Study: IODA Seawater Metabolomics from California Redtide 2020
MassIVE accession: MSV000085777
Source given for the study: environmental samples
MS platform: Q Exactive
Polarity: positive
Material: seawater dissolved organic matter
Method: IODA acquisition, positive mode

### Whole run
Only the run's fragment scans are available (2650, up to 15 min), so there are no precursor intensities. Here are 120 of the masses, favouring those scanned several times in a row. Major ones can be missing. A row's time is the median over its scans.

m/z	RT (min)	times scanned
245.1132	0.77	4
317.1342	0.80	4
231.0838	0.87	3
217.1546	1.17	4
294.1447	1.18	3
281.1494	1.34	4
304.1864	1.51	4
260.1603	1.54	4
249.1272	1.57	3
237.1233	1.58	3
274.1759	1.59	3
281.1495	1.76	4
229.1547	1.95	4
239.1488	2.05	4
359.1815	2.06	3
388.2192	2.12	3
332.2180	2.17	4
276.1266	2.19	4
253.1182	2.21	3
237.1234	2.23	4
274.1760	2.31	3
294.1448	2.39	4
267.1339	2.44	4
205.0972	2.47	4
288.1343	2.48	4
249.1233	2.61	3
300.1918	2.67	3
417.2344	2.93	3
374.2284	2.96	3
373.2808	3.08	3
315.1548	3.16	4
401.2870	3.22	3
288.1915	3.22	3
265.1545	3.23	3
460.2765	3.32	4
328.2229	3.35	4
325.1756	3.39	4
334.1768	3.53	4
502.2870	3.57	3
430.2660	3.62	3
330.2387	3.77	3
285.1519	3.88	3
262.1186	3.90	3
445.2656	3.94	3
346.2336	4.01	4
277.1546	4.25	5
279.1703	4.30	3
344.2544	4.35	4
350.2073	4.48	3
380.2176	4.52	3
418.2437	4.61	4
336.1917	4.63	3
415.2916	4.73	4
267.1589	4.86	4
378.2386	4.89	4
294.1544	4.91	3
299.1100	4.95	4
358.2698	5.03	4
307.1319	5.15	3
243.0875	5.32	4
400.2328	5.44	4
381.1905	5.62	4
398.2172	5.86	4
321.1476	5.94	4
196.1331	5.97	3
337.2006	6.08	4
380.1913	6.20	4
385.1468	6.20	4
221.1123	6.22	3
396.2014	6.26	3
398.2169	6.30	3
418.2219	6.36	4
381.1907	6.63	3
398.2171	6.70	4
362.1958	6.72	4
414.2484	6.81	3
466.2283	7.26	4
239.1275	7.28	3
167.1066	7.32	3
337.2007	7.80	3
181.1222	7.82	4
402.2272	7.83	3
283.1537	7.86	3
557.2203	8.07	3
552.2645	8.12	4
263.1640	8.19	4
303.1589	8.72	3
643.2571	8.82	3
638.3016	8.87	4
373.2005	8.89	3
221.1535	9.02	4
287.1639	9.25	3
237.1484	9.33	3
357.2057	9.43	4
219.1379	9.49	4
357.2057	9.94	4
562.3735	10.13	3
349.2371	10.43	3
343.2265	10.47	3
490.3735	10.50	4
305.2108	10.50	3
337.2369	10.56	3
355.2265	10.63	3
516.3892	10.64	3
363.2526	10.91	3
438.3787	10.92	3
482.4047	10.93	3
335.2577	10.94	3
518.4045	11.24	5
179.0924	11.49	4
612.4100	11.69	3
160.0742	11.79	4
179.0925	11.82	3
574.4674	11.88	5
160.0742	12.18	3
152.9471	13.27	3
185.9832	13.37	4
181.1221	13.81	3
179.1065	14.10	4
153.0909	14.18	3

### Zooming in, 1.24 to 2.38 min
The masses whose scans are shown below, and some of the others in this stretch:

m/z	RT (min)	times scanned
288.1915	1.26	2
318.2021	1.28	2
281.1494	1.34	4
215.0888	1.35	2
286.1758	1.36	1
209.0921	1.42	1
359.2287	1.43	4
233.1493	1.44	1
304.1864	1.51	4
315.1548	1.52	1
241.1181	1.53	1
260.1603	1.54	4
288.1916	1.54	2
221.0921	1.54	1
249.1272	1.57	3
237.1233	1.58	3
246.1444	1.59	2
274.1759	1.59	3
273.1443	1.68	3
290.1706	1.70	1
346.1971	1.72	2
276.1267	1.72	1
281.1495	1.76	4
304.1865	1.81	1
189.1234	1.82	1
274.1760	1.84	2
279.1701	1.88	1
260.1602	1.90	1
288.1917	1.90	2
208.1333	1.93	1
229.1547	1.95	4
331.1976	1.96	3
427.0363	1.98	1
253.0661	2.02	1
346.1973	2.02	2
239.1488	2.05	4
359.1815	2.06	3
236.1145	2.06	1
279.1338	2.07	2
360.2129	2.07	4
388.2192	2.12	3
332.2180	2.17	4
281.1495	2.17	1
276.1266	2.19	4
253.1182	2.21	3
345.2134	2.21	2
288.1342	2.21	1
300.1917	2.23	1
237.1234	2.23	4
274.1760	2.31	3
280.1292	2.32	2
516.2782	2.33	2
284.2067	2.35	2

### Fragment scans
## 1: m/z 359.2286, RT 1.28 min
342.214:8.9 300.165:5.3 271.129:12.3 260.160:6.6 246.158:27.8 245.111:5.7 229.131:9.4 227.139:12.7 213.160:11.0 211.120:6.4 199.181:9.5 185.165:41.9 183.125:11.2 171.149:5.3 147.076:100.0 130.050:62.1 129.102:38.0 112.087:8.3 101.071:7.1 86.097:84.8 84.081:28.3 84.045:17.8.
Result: C16H31N4O5+; most likely C16H30N4O5 as [M+H]+. No structure assigned. Estimated probability 0.97. Class: Polypeptides.
Annotated peaks:
- 271.129: C12H19N2O5+ (loss of C4H12N2)
- 260.160: C11H22N3O4+ (loss of C5H9NO)
- 229.131: C9H17N4O3+ (loss of C7H14O2)
- 227.139: C11H19N2O3+ (loss of C5H12N2O2)
- 213.160: C11H21N2O2+ (loss of C5H10N2O3)
- 211.120: C9H15N4O2+ (loss of C7H16O3)
- 199.181: C11H23N2O+ (loss of C5H8N2O4)
- 185.165: C10H21N2O+ (loss of C6H10N2O4)
- 183.125: C8H15N4O+ (loss of C8H16O4)
- 171.149: C9H19N2O+ (loss of C7H12N2O4)
- 147.076: C5H11N2O3+
- 130.050: C5H8NO3+
- 129.102: C6H13N2O+
- 112.087: C5H10N3+
- 101.071: C4H9N2O+
- 86.097: C5H12N+
- 84.081: C5H10N+
- 84.045: C4H6NO+

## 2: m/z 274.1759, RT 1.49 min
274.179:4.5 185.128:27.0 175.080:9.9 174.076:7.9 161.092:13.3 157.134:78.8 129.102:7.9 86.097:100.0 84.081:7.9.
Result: C12H24N3O4+; most likely C12H23N3O4 as [M+H]+. No structure assigned. Estimated probability 0.97. Class: Polypeptides.
Chance of each structure for C12H23N3O4 [M+H]+:
- Leu-Ala-Ala, CC(C)CC(N)C(=O)NC(C)C(=O)NC(C)C(=O)O 0.16
- Ile-Ala-Ala, CCC(C)C(N)C(=O)NC(C)C(=O)NC(C)C(=O)O 0.15
- other 0.69
Annotated peaks:
- 274.179: C12H24N3O4+ (precursor)
- 185.128: C9H17N2O2+ (loss of C3H7NO2)
- 174.076: C7H12NO4+ (loss of C5H12N2)
- 161.092: C6H13N2O3+ (loss of C6H11NO)
- 157.134: C8H17N2O+ (loss of C4H7NO3)
- 129.102: C6H13N2O+ (loss of C6H11NO3)
- 86.097: C5H12N+ (loss of C7H12N2O4)
- 84.081: C5H10N+ (loss of C7H14N2O4)

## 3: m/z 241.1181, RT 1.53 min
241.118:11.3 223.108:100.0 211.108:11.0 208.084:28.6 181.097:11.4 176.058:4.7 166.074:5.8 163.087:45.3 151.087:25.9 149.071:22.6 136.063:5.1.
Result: Ion formula C11H17N2O4+; adduct and structure open. Estimated probability 1.00. Class: Benzene and substituted derivatives.
Annotated peaks:
- 241.118: C11H17N2O4+ (precursor)
- 223.108: C11H15N2O3+ (loss of H2O)
- 211.108: C10H15N2O3+ (loss of CH2O)
- 208.084: C10H12N2O3+•
- 181.097: C9H13N2O2+ (loss of C2H4O2)
- 163.087: C9H11N2O+ (loss of C2H6O3)
- 151.087: C8H11N2O+ (loss of C3H6O3)
- 149.071: C8H9N2O+ (loss of C3H8O3)

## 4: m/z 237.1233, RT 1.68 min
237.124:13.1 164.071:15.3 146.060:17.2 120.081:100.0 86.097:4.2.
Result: C12H17N2O3+; most likely C12H16N2O3 as [M+H]+. No structure assigned. Estimated probability 0.94. Class: Carboxylic acids and derivatives.
Chance of each structure for C12H16N2O3 [M+H]+:
- 2-(ethylcarbamoylamino)-3-phenylpropanoic acid, CCNC(=O)NC(Cc1ccccc1)C(=O)O 0.14
- Ala-phe, CC(N)C(=O)NC(Cc1ccccc1)C(=O)O 0.11
- beta-Ala-Phe, NCCC(=O)NC(Cc1ccccc1)C(=O)O 0.05
- other 0.70
Annotated peaks:
- 237.124: C12H17N2O3+ (precursor)
- 164.071: C9H10NO2+ (loss of C3H7NO)
- 146.060: C9H8NO+ (loss of C3H9NO2)
- 120.081: C8H10N+ (loss of C4H7NO3)
- 86.097: C5H12N+ (loss of C7H5NO3)

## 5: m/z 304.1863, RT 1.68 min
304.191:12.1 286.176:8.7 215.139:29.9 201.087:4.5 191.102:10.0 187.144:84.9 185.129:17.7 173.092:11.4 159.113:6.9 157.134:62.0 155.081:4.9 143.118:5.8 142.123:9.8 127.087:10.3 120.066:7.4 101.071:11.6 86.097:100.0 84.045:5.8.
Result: C13H26N3O5+; most likely C13H25N3O5 as [M+H]+. No structure assigned. Estimated probability 0.99. Class: Polypeptides.
Chance of each structure for C13H25N3O5 [M+H]+:
- Leu-Ala-Thr, CC(C)CC(N)C(=O)NC(C)C(=O)NC(C(=O)O)C(C)O 0.11
- other 0.89
Annotated peaks:
- 286.176: C13H24N3O4+ (loss of H2O)
- 215.139: C10H19N2O3+ (loss of C3H7NO2)
- 201.087: C8H13N2O4+ (loss of C5H13NO)
- 191.102: C7H15N2O4+ (loss of C6H11NO)
- 187.144: C9H19N2O2+ (loss of C4H7NO3)
- 185.129: C9H17N2O2+ (loss of C4H9NO3)
- 173.092: C7H13N2O3+ (loss of C6H13NO2)
- 159.113: C7H15N2O2+ (loss of C6H11NO3)
- 157.134: C8H17N2O+ (loss of C5H9NO4)
- 155.081: C7H11N2O2+ (loss of C6H15NO3)
- 143.118: C7H15N2O+ (loss of C6H11NO4)
- 142.123: C8H16NO+ (loss of C5H10N2O4)
- 127.087: C6H11N2O+ (loss of C7H15NO4)
- 120.066: C4H10NO3+ (loss of C9H16N2O2)
- 101.071: C4H9N2O+
- 86.097: C5H12N+
- 84.045: C4H6NO+

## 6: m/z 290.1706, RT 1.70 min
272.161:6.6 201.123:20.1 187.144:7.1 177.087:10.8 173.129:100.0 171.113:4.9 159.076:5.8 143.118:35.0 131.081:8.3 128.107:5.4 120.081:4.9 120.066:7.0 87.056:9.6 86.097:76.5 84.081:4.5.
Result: C12H24N3O5+; most likely C12H23N3O5 as [M+H]+. No structure assigned. Estimated probability 0.96. Class: Carboxylic acids and derivatives.
Chance of each structure for C12H23N3O5 [M+H]+:
- Leu-Ser-Ala, CC(C)CC(N)C(=O)NC(CO)C(=O)NC(C)C(=O)O 0.08
- Ser-Leu-Ala, CC(C)CC(NC(=O)C(N)CO)C(=O)NC(C)C(=O)O 0.07
- Gly-Leu-Thr, CC(C)CC(NC(=O)CN)C(=O)NC(C(=O)O)C(C)O 0.06
- other 0.79
Annotated peaks:
- 272.161: C12H22N3O4+ (loss of H2O)
- 201.123: C9H17N2O3+ (loss of C3H7NO2)
- 187.144: C9H19N2O2+ (loss of C3H5NO3)
- 177.087: C6H13N2O4+ (loss of C6H11NO)
- 173.129: C8H17N2O2+ (loss of C4H7NO3)
- 171.113: C8H15N2O2+ (loss of C4H9NO3)
- 159.076: C6H11N2O3+ (loss of C6H13NO2)
- 143.118: C7H15N2O+ (loss of C5H9NO4)
- 128.107: C7H14NO+ (loss of C5H10N2O4)
- 120.081: C8H10N+
- 120.066: C4H10NO3+ (loss of C8H14N2O2)
- 87.056: C3H7N2O+
- 86.097: C5H12N+
- 84.081: C5H10N+

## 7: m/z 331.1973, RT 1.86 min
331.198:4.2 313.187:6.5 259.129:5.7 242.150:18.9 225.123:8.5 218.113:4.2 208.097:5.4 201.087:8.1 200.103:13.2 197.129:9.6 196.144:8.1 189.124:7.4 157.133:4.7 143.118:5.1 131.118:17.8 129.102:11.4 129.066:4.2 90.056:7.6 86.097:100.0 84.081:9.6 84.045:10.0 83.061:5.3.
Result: C14H27N4O5+; most likely C14H26N4O5 as [M+H]+. No structure assigned. Estimated probability 0.97.
Chance of each structure for C14H26N4O5 [M+H]+:
- Leu-Gln-Ala, CC(C)CC(N)C(=O)NC(CCC(N)=O)C(=O)NC(C)C(=O)O 0.16
- Ile-Gln-Ala, CCC(C)C(N)C(=O)NC(CCC(N)=O)C(=O)NC(C)C(=O)O 0.13
- other 0.71
Annotated peaks:
- 331.198: C14H27N4O5+ (precursor)
- 313.187: C14H25N4O4+ (loss of H2O)
- 259.129: C11H19N2O5+ (loss of C3H8N2)
- 242.150: C11H20N3O3+ (loss of C3H7NO2)
- 225.123: C11H17N2O3+ (loss of C3H10N2O2)
- 218.113: C8H16N3O4+ (loss of C6H11NO)
- 208.097: C11H14NO3+
- 201.087: C8H13N2O4+ (loss of C6H14N2O)
- 200.103: C8H14N3O3+ (loss of C6H13NO2)
- 197.129: C10H17N2O2+ (loss of C4H10N2O3)
- 196.144: C10H18N3O+ (loss of C4H9NO4)
- 189.124: C8H17N2O3+ (loss of C6H10N2O2)
- 157.133: C8H17N2O+ (loss of C6H10N2O4)
- 143.118: C7H15N2O+ (loss of C7H12N2O4)
- 131.118: C6H15N2O+
- 129.102: C6H13N2O+
- 129.066: C5H9N2O2+
- 90.056: C3H8NO2+
- 86.097: C5H12N+
- 84.081: C5H10N+
- 84.045: C4H6NO+
- 83.061: C4H7N2+

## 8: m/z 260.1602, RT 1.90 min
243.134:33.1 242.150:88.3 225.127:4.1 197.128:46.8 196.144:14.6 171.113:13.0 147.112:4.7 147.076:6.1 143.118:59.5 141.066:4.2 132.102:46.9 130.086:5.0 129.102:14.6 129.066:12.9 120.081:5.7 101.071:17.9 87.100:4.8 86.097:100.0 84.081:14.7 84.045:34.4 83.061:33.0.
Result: C11H22N3O4+; most likely C11H21N3O4 as [M+H]+. No structure assigned. Estimated probability 0.98. Class: Carboxylic acids and derivatives.
Chance of each structure for C11H21N3O4 [M+H]+:
- Gln-Ile, CCC(C)C(NC(=O)C(N)CCC(N)=O)C(=O)O 0.13
- Gln-Leu, CC(C)CC(NC(=O)C(N)CCC(N)=O)C(=O)O 0.04
- other 0.83
Annotated peaks:
- 243.134: C11H19N2O4+ (loss of NH3)
- 242.150: C11H20N3O3+ (loss of H2O)
- 197.128: C10H17N2O2+ (loss of CH5NO2)
- 196.144: C10H18N3O+ (loss of CH2O2 + H2O)
- 171.113: C8H15N2O2+ (loss of C3H7NO2)
- 147.112: C6H15N2O2+ (loss of C5H7NO2)
- 147.076: C5H11N2O3+ (loss of C6H11NO)
- 143.118: C7H15N2O+ (loss of C4H7NO3)
- 141.066: C6H9N2O2+ (loss of C5H13NO2)
- 132.102: C6H14NO2+ (loss of C5H8N2O2)
- 130.086: C6H12NO2+ (loss of C5H10N2O2)
- 129.102: C6H13N2O+ (loss of C5H9NO3)
- 129.066: C5H9N2O2+ (loss of C6H13NO2)
- 120.081: C8H10N+
- 101.071: C4H9N2O+ (loss of C7H13NO3)
- 86.097: C5H12N+ (loss of C6H10N2O4)
- 84.081: C5H10N+ (loss of C6H12N2O4)
- 84.045: C4H6NO+ (loss of C7H16N2O3)
- 83.061: C4H7N2+ (loss of C7H15NO4)

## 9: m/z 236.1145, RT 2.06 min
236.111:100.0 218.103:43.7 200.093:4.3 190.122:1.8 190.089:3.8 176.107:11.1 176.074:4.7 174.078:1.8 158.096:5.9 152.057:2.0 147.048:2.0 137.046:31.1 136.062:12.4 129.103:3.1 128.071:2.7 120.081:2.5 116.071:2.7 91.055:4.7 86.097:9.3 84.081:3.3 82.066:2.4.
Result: By mass alone: 158.096 C11H12N+, 137.046 C5H5N4O+, 136.062 C5H6N5+, 129.103 C6H13N2O+, 128.071 C6H10NO2+, 120.081 C8H10N+, 116.071 C5H10NO2+, 91.055 C7H7+, 86.097 C5H12N+, 84.081 C5H10N+. No formula scored well. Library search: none.

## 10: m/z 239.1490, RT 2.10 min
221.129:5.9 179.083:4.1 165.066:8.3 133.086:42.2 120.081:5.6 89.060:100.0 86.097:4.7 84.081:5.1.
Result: Tentatively pentaethylene glycol, OCCOCCOCCOCCOCCO or a related isomer (C10H22O6, [M+H]+). Estimated probability 0.58.
Chance of each structure for C10H22O6 [M+H]+:
- pentaethylene glycol, OCCOCCOCCOCCOCCO 0.48
- other 0.52
Annotated peaks:
- 89.060: C4H9O2+ (loss of C6H14O4)

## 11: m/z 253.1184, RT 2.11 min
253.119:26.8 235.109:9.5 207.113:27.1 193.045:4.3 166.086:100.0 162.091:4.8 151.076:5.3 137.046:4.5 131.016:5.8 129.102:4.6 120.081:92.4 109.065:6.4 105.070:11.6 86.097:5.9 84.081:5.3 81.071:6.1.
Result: [M+H]+ of C12H16N2O4; probably Ser-phe, NC(CO)C(=O)NC(Cc1ccccc1)C(=O)O or a near isomer. Estimated probability 0.88. Class: Carboxylic acids and derivatives.
Annotated peaks:
- 253.119: C12H17N2O4+ (precursor)
- 235.109: C12H15N2O3+ (loss of H2O)
- 207.113: C11H15N2O2+ (loss of CH2O2)
- 166.086: C9H12NO2+ (loss of C3H5NO2)
- 162.091: C10H12NO+ (loss of C2H5NO3)
- 151.076: C9H11O2+ (loss of C3H6N2O2)
- 129.102: C6H13N2O+ (loss of C6H4O3)
- 120.081: C8H10N+ (loss of C4H7NO4)
- 109.065: C7H9O+ (loss of C5H8N2O3)
- 105.070: C8H9+ (loss of C4H8N2O4)
- 86.097: C5H12N+ (loss of C7H5NO4)
- 84.081: C5H10N+ (loss of C7H7NO4)
- 81.071: C6H9+ (loss of C6H8N2O4)

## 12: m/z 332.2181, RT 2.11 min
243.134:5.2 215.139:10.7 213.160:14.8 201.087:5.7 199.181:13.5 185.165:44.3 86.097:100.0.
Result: Tentatively Leu-Val-Thr, CC(C)CC(N)C(=O)NC(C(=O)NC(C(=O)O)C(C)O)C(C)C or a related isomer (C15H29N3O5, [M+H]+). Estimated probability 0.51. Class: Polypeptides.
Chance of each structure for C15H29N3O5 [M+H]+:
- Leu-Val-Thr, CC(C)CC(N)C(=O)NC(C(=O)NC(C(=O)O)C(C)O)C(C)C 0.09
- Val-Leu-Thr, CC(C)CC(NC(=O)C(N)C(C)C)C(=O)NC(C(=O)O)C(C)O 0.05
- Ile-Val-Thr, CCC(C)C(N)C(=O)NC(C(=O)NC(C(=O)O)C(C)O)C(C)C 0.04
- other 0.82
Annotated peaks:
- 243.134: C11H19N2O4+ (loss of C4H11NO)
- 215.139: C10H19N2O3+ (loss of C5H11NO2)
- 213.160: C11H21N2O2+ (loss of C4H9NO3)
- 201.087: C8H13N2O4+ (loss of C7H17NO)
- 199.181: C11H23N2O+ (loss of C4H7NO4)
- 185.165: C10H21N2O+ (loss of C5H9NO4)
- 86.097: C5H12N+

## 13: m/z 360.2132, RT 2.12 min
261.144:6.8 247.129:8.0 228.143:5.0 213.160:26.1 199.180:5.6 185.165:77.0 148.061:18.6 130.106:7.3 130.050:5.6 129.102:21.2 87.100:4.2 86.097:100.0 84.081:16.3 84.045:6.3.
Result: C16H30N3O6+; most likely C16H29N3O6 as [M+H]+. No structure assigned. Estimated probability 0.98. Class: Polypeptides.
Chance of each structure for C16H29N3O6 [M+H]+:
- Leu-Val-Glu, CC(C)CC(N)C(=O)NC(C(=O)NC(CCC(=O)O)C(=O)O)C(C)C 0.18
- Ile-Val-Glu, CCC(C)C(N)C(=O)NC(C(=O)NC(CCC(=O)O)C(=O)O)C(C)C 0.09
- Val-Leu-Glu, CC(C)CC(NC(=O)C(N)C(C)C)C(=O)NC(CCC(=O)O)C(=O)O 0.04
- other 0.69
Annotated peaks:
- 261.144: C11H21N2O5+ (loss of C5H9NO)
- 247.129: C10H19N2O5+ (loss of C6H11NO)
- 213.160: C11H21N2O2+ (loss of C5H9NO4)
- 199.180: C11H23N2O+ (loss of C5H7NO5)
- 185.165: C10H21N2O+ (loss of C6H9NO5)
- 148.061: C5H10NO4+
- 130.050: C5H8NO3+
- 129.102: C6H13N2O+
- 86.097: C5H12N+
- 84.081: C5H10N+
- 84.045: C4H6NO+

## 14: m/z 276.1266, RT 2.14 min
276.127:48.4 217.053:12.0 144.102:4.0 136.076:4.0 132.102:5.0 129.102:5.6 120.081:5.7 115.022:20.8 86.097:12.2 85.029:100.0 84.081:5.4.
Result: Ion formula probably C12H22NO4S+. Estimated probability 0.88.
Annotated peaks:
- 276.127: C12H22NO4S+ (precursor)
- 217.053: C9H13O4S+ (loss of C3H9N)
- 144.102: C7H14NO2+ (loss of C5H8O2S)
- 136.076: C8H10NO+
- 132.102: C6H14NO2+ (loss of C6H8O2S)
- 120.081: C8H10N+
- 115.022: C5H7OS+ (loss of C7H15NO3)
- 86.097: C5H12N+ (loss of C7H10O4S)
- 85.029: C4H5O2+ (loss of C8H17NO2S)
- 84.081: C5H10N+ (loss of C7H12O4S)

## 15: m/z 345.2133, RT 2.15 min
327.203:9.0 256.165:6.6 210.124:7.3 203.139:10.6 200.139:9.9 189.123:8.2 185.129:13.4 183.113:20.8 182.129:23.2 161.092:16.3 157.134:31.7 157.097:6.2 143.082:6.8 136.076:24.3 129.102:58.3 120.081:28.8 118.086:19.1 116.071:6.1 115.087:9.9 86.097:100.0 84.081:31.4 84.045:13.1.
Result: C15H29N4O5+; most likely C15H28N4O5 as [M+H]+. No structure assigned. Estimated probability 0.89.
Annotated peaks:
- 327.203: C15H27N4O4+ (loss of H2O)
- 256.165: C12H22N3O3+ (loss of C3H7NO2)
- 210.124: C10H16N3O2+ (loss of C5H13NO3)
- 203.139: C9H19N2O3+ (loss of C6H10N2O2)
- 200.139: C9H18N3O2+ (loss of C6H11NO3)
- 189.123: C8H17N2O3+ (loss of C7H12N2O2)
- 185.129: C9H17N2O2+ (loss of C6H12N2O3)
- 183.113: C9H15N2O2+ (loss of C6H14N2O3)
- 182.129: C9H16N3O+ (loss of C6H13NO4)
- 161.092: C6H13N2O3+ (loss of C9H16N2O2)
- 157.134: C8H17N2O+ (loss of C7H12N2O4)
- 157.097: C7H13N2O2+ (loss of C8H16N2O3)
- 143.082: C6H11N2O2+
- 136.076: C8H10NO+
- 129.102: C6H13N2O+
- 120.081: C8H10N+
- 118.086: C5H12NO2+
- 116.071: C5H10NO2+
- 115.087: C5H11N2O+
- 86.097: C5H12N+
- 84.081: C5H10N+
- 84.045: C4H6NO+

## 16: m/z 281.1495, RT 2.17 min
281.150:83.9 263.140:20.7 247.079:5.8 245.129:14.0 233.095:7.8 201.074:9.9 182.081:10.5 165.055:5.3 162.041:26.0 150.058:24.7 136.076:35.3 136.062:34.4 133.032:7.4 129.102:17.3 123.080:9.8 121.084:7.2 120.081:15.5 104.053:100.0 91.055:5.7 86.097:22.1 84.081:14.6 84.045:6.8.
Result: Ion formula C14H21N2O4+; adduct and structure open. A better scan would help confirm this.

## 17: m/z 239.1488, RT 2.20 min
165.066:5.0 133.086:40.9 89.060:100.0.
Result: [M+H]+ of C10H22O6, probably pentaethylene glycol, OCCOCCOCCOCCOCCO. Estimated probability 0.81. Class: Organooxygen compounds.
Chance of each structure for C10H22O6 [M+H]+:
- pentaethylene glycol, OCCOCCOCCOCCOCCO 0.81
- other 0.19
Annotated peaks:
- 89.060: C4H9O2+ (*CCOCCO)

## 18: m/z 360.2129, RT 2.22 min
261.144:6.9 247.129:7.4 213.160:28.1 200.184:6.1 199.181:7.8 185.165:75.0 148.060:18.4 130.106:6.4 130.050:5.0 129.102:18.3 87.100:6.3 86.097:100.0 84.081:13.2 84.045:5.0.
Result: C16H30N3O6+; most likely C16H29N3O6 as [M+H]+. No structure assigned. Estimated probability 0.98. Class: Polypeptides.
Chance of each structure for C16H29N3O6 [M+H]+:
- Leu-Val-Glu, CC(C)CC(N)C(=O)NC(C(=O)NC(CCC(=O)O)C(=O)O)C(C)C 0.18
- Ile-Val-Glu, CCC(C)C(N)C(=O)NC(C(=O)NC(CCC(=O)O)C(=O)O)C(C)C 0.09
- Val-Leu-Glu, CC(C)CC(NC(=O)C(N)C(C)C)C(=O)NC(CCC(=O)O)C(=O)O 0.04
- other 0.69
Annotated peaks:
- 261.144: C11H21N2O5+ (loss of C5H9NO)
- 247.129: C10H19N2O5+ (loss of C6H11NO)
- 213.160: C11H21N2O2+ (loss of C5H9NO4)
- 199.181: C11H23N2O+ (loss of C5H7NO5)
- 185.165: C10H21N2O+ (loss of C6H9NO5)
- 148.060: C5H10NO4+
- 130.050: C5H8NO3+
- 129.102: C6H13N2O+
- 86.097: C5H12N+
- 84.081: C5H10N+
- 84.045: C4H6NO+

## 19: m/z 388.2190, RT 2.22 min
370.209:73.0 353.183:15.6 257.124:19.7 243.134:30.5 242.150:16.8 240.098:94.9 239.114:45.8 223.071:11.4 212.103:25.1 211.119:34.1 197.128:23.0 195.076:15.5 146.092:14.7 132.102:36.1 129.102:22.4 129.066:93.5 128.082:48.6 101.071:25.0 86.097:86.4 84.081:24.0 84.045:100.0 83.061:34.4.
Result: C16H30N5O6+; most likely C16H29N5O6 as [M+H]+. No structure assigned. Estimated probability 0.99.
Chance of each structure for C16H29N5O6 [M+H]+:
- Gln-Gln-Leu, CC(C)CC(NC(=O)C(CCC(N)=O)NC(=O)C(N)CCC(N)=O)C(=O)O 0.28
- Gln-Gln-Ile, CCC(C)C(NC(=O)C(CCC(N)=O)NC(=O)C(N)CCC(N)=O)C(=O)O 0.15
- other 0.57
Annotated peaks:
- 370.209: C16H28N5O5+ (loss of H2O)
- 353.183: C16H25N4O5+ (loss of H2O + NH3)
- 257.124: C10H17N4O4+ (loss of C6H13NO2)
- 243.134: C11H19N2O4+ (loss of C5H11N3O2)
- 242.150: C11H20N3O3+ (loss of C5H10N2O3)
- 240.098: C10H14N3O4+ (loss of C6H16N2O2)
- 239.114: C10H15N4O3+ (loss of C6H15NO3)
- 212.103: C9H14N3O3+ (loss of C7H16N2O3)
- 211.119: C9H15N4O2+ (loss of C7H15NO4)
- 197.128: C10H17N2O2+ (loss of C6H13N3O4)
- 195.076: C9H11N2O3+ (loss of C7H19N3O3)
- 146.092: C5H12N3O2+
- 132.102: C6H14NO2+
- 129.102: C6H13N2O+
- 129.066: C5H9N2O2+
- 128.082: C5H10N3O+
- 101.071: C4H9N2O+
- 86.097: C5H12N+
- 84.081: C5H10N+
- 84.045: C4H6NO+
- 83.061: C4H7N2+

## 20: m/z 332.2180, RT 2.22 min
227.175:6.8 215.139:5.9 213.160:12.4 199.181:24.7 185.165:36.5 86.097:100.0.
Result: C15H30N3O5+; most likely C15H29N3O5 as [M+H]+. No structure assigned. Estimated probability 0.98. Class: Polypeptides.
Chance of each structure for C15H29N3O5 [M+H]+:
- Ile-Ile-Ser, CCC(C)C(N)C(=O)NC(C(=O)NC(CO)C(=O)O)C(C)CC 0.09
- Ile-Leu-Ser, CCC(C)C(N)C(=O)NC(CC(C)C)C(=O)NC(CO)C(=O)O 0.08
- Leu-Ile-Ser, CCC(C)C(NC(=O)C(N)CC(C)C)C(=O)NC(CO)C(=O)O 0.07
- Leu-Leu-Ser, CC(C)CC(N)C(=O)NC(CC(C)C)C(=O)NC(CO)C(=O)O 0.05
- other 0.71
Annotated peaks:
- 227.175: C12H23N2O2+ (loss of C3H7NO3)
- 215.139: C10H19N2O3+ (loss of C5H11NO2)
- 213.160: C11H21N2O2+ (loss of C4H9NO3)
- 199.181: C11H23N2O+ (loss of C4H7NO4)
- 185.165: C10H21N2O+ (loss of C5H9NO4)
- 86.097: C5H12N+

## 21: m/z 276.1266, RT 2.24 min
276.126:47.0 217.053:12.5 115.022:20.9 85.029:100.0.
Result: Ion formula probably C12H22NO4S+. Estimated probability 0.88.
Annotated peaks:
- 276.126: C12H22NO4S+ (precursor)
- 217.053: C9H13O4S+ (loss of C3H9N)
- 115.022: C5H7OS+ (loss of C7H15NO3)
- 85.029: C4H5O2+ (loss of C8H17NO2S)

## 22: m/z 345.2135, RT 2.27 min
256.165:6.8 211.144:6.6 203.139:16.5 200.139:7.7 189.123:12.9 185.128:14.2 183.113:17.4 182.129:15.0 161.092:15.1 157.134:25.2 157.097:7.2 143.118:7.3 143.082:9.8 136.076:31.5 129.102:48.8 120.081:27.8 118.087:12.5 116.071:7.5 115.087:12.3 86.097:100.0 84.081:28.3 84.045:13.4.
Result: C15H29N4O5+; most likely C15H28N4O5 as [M+H]+. No structure assigned. Estimated probability 0.89.
Annotated peaks:
- 256.165: C12H22N3O3+ (loss of C3H7NO2)
- 211.144: C11H19N2O2+ (loss of C4H10N2O3)
- 203.139: C9H19N2O3+ (loss of C6H10N2O2)
- 200.139: C9H18N3O2+ (loss of C6H11NO3)
- 189.123: C8H17N2O3+ (loss of C7H12N2O2)
- 185.128: C9H17N2O2+ (loss of C6H12N2O3)
- 183.113: C9H15N2O2+ (loss of C6H14N2O3)
- 182.129: C9H16N3O+ (loss of C6H13NO4)
- 161.092: C6H13N2O3+ (loss of C9H16N2O2)
- 157.134: C8H17N2O+ (loss of C7H12N2O4)
- 157.097: C7H13N2O2+ (loss of C8H16N2O3)
- 143.118: C7H15N2O+
- 143.082: C6H11N2O2+
- 136.076: C8H10NO+
- 129.102: C6H13N2O+
- 120.081: C8H10N+
- 118.087: C5H12NO2+
- 116.071: C5H10NO2+
- 115.087: C5H11N2O+
- 86.097: C5H12N+
- 84.081: C5H10N+
- 84.045: C4H6NO+

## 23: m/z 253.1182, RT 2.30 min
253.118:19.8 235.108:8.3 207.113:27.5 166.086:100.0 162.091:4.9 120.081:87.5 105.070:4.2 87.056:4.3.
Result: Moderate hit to Ser-phe, N(C(=O)C(N)CO)C(Cc1ccccc1)C(=O)O; C12H16N2O4 as [M+H]+. The formula is firmer than the structure. Belongs to Carboxylic acids and derivatives.
Annotated peaks:
- 253.118: C12H17N2O4+ (precursor)
- 235.108: C12H15N2O3+ (loss of H2O)
- 207.113: C11H15N2O2+ (loss of CH2O2)
- 166.086: C9H12NO2+ (loss of C3H5NO2)
- 162.091: C10H12NO+ (loss of C2H5NO3)
- 120.081: C8H10N+ (loss of C4H7NO4)
- 105.070: C8H9+ (loss of C4H8N2O4)
- 87.056: C3H7N2O+ (loss of C9H10O3)

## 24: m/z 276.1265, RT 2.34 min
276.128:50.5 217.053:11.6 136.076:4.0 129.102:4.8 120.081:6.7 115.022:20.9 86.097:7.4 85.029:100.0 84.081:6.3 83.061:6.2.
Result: Ion formula probably C12H22NO4S+. Estimated probability 0.88.
Annotated peaks:
- 276.128: C12H22NO4S+ (precursor)
- 217.053: C9H13O4S+ (loss of C3H9N)
- 136.076: C8H10NO+
- 120.081: C8H10N+
- 115.022: C5H7OS+ (loss of C7H15NO3)
- 86.097: C5H12N+ (loss of C7H10O4S)
- 85.029: C4H5O2+ (loss of C8H17NO2S)
- 84.081: C5H10N+ (loss of C7H12O4S)

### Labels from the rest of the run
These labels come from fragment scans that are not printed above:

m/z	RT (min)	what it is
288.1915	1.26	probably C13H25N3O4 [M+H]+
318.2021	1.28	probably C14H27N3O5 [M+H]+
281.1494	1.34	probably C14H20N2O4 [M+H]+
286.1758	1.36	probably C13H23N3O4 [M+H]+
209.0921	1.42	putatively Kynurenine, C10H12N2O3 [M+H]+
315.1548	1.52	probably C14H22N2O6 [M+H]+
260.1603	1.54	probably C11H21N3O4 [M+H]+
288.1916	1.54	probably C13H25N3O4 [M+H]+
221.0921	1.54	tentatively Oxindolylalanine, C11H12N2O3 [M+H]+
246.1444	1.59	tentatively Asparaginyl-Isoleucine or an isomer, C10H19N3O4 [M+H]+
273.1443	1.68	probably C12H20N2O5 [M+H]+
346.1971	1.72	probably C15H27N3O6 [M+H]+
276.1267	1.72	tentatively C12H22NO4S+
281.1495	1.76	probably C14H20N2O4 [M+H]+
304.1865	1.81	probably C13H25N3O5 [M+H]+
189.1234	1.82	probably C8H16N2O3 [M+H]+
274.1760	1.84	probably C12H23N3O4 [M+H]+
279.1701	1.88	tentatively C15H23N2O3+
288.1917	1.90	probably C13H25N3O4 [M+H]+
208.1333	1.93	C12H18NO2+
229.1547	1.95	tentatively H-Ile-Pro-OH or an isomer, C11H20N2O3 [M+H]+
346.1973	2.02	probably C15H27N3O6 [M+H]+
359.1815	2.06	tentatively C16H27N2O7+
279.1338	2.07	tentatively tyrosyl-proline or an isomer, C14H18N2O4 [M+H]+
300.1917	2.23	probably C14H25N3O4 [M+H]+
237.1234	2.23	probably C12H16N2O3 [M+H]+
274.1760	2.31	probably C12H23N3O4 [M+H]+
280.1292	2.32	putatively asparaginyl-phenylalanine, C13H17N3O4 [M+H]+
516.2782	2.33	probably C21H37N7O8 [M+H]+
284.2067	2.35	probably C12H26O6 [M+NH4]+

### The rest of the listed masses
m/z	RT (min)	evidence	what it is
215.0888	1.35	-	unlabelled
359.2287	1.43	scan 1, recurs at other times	probably C16H30N4O5 [M+H]+ (perhaps background, or a peak's tail)
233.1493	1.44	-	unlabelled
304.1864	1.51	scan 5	probably C13H25N3O5 [M+H]+
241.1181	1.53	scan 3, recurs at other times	C11H17N2O4+ (perhaps background, or a peak's tail)
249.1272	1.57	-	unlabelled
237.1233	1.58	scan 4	probably C12H16N2O3 [M+H]+
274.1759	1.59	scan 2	probably C12H23N3O4 [M+H]+
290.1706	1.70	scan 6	probably C12H23N3O5 [M+H]+
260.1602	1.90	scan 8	probably C11H21N3O4 [M+H]+
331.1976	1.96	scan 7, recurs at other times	probably C14H26N4O5 [M+H]+ (perhaps background, or a peak's tail)
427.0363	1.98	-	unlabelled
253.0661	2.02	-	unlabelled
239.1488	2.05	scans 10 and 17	likely pentaethylene glycol, C10H22O6 [M+H]+, usually a lab contaminant
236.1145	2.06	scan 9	unlabelled
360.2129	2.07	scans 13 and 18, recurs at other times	probably C16H29N3O6 [M+H]+ (perhaps background, or a peak's tail)
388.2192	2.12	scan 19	probably C16H29N5O6 [M+H]+
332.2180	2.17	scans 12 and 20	tentatively Leu-Val-Thr or an isomer, C15H29N3O5 [M+H]+
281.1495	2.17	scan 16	probably C14H21N2O4+
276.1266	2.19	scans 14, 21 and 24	tentatively C12H22NO4S+
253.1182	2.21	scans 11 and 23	likely Ser-phe or an isomer, C12H16N2O4 [M+H]+
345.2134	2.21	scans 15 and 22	probably C15H28N4O5 [M+H]+
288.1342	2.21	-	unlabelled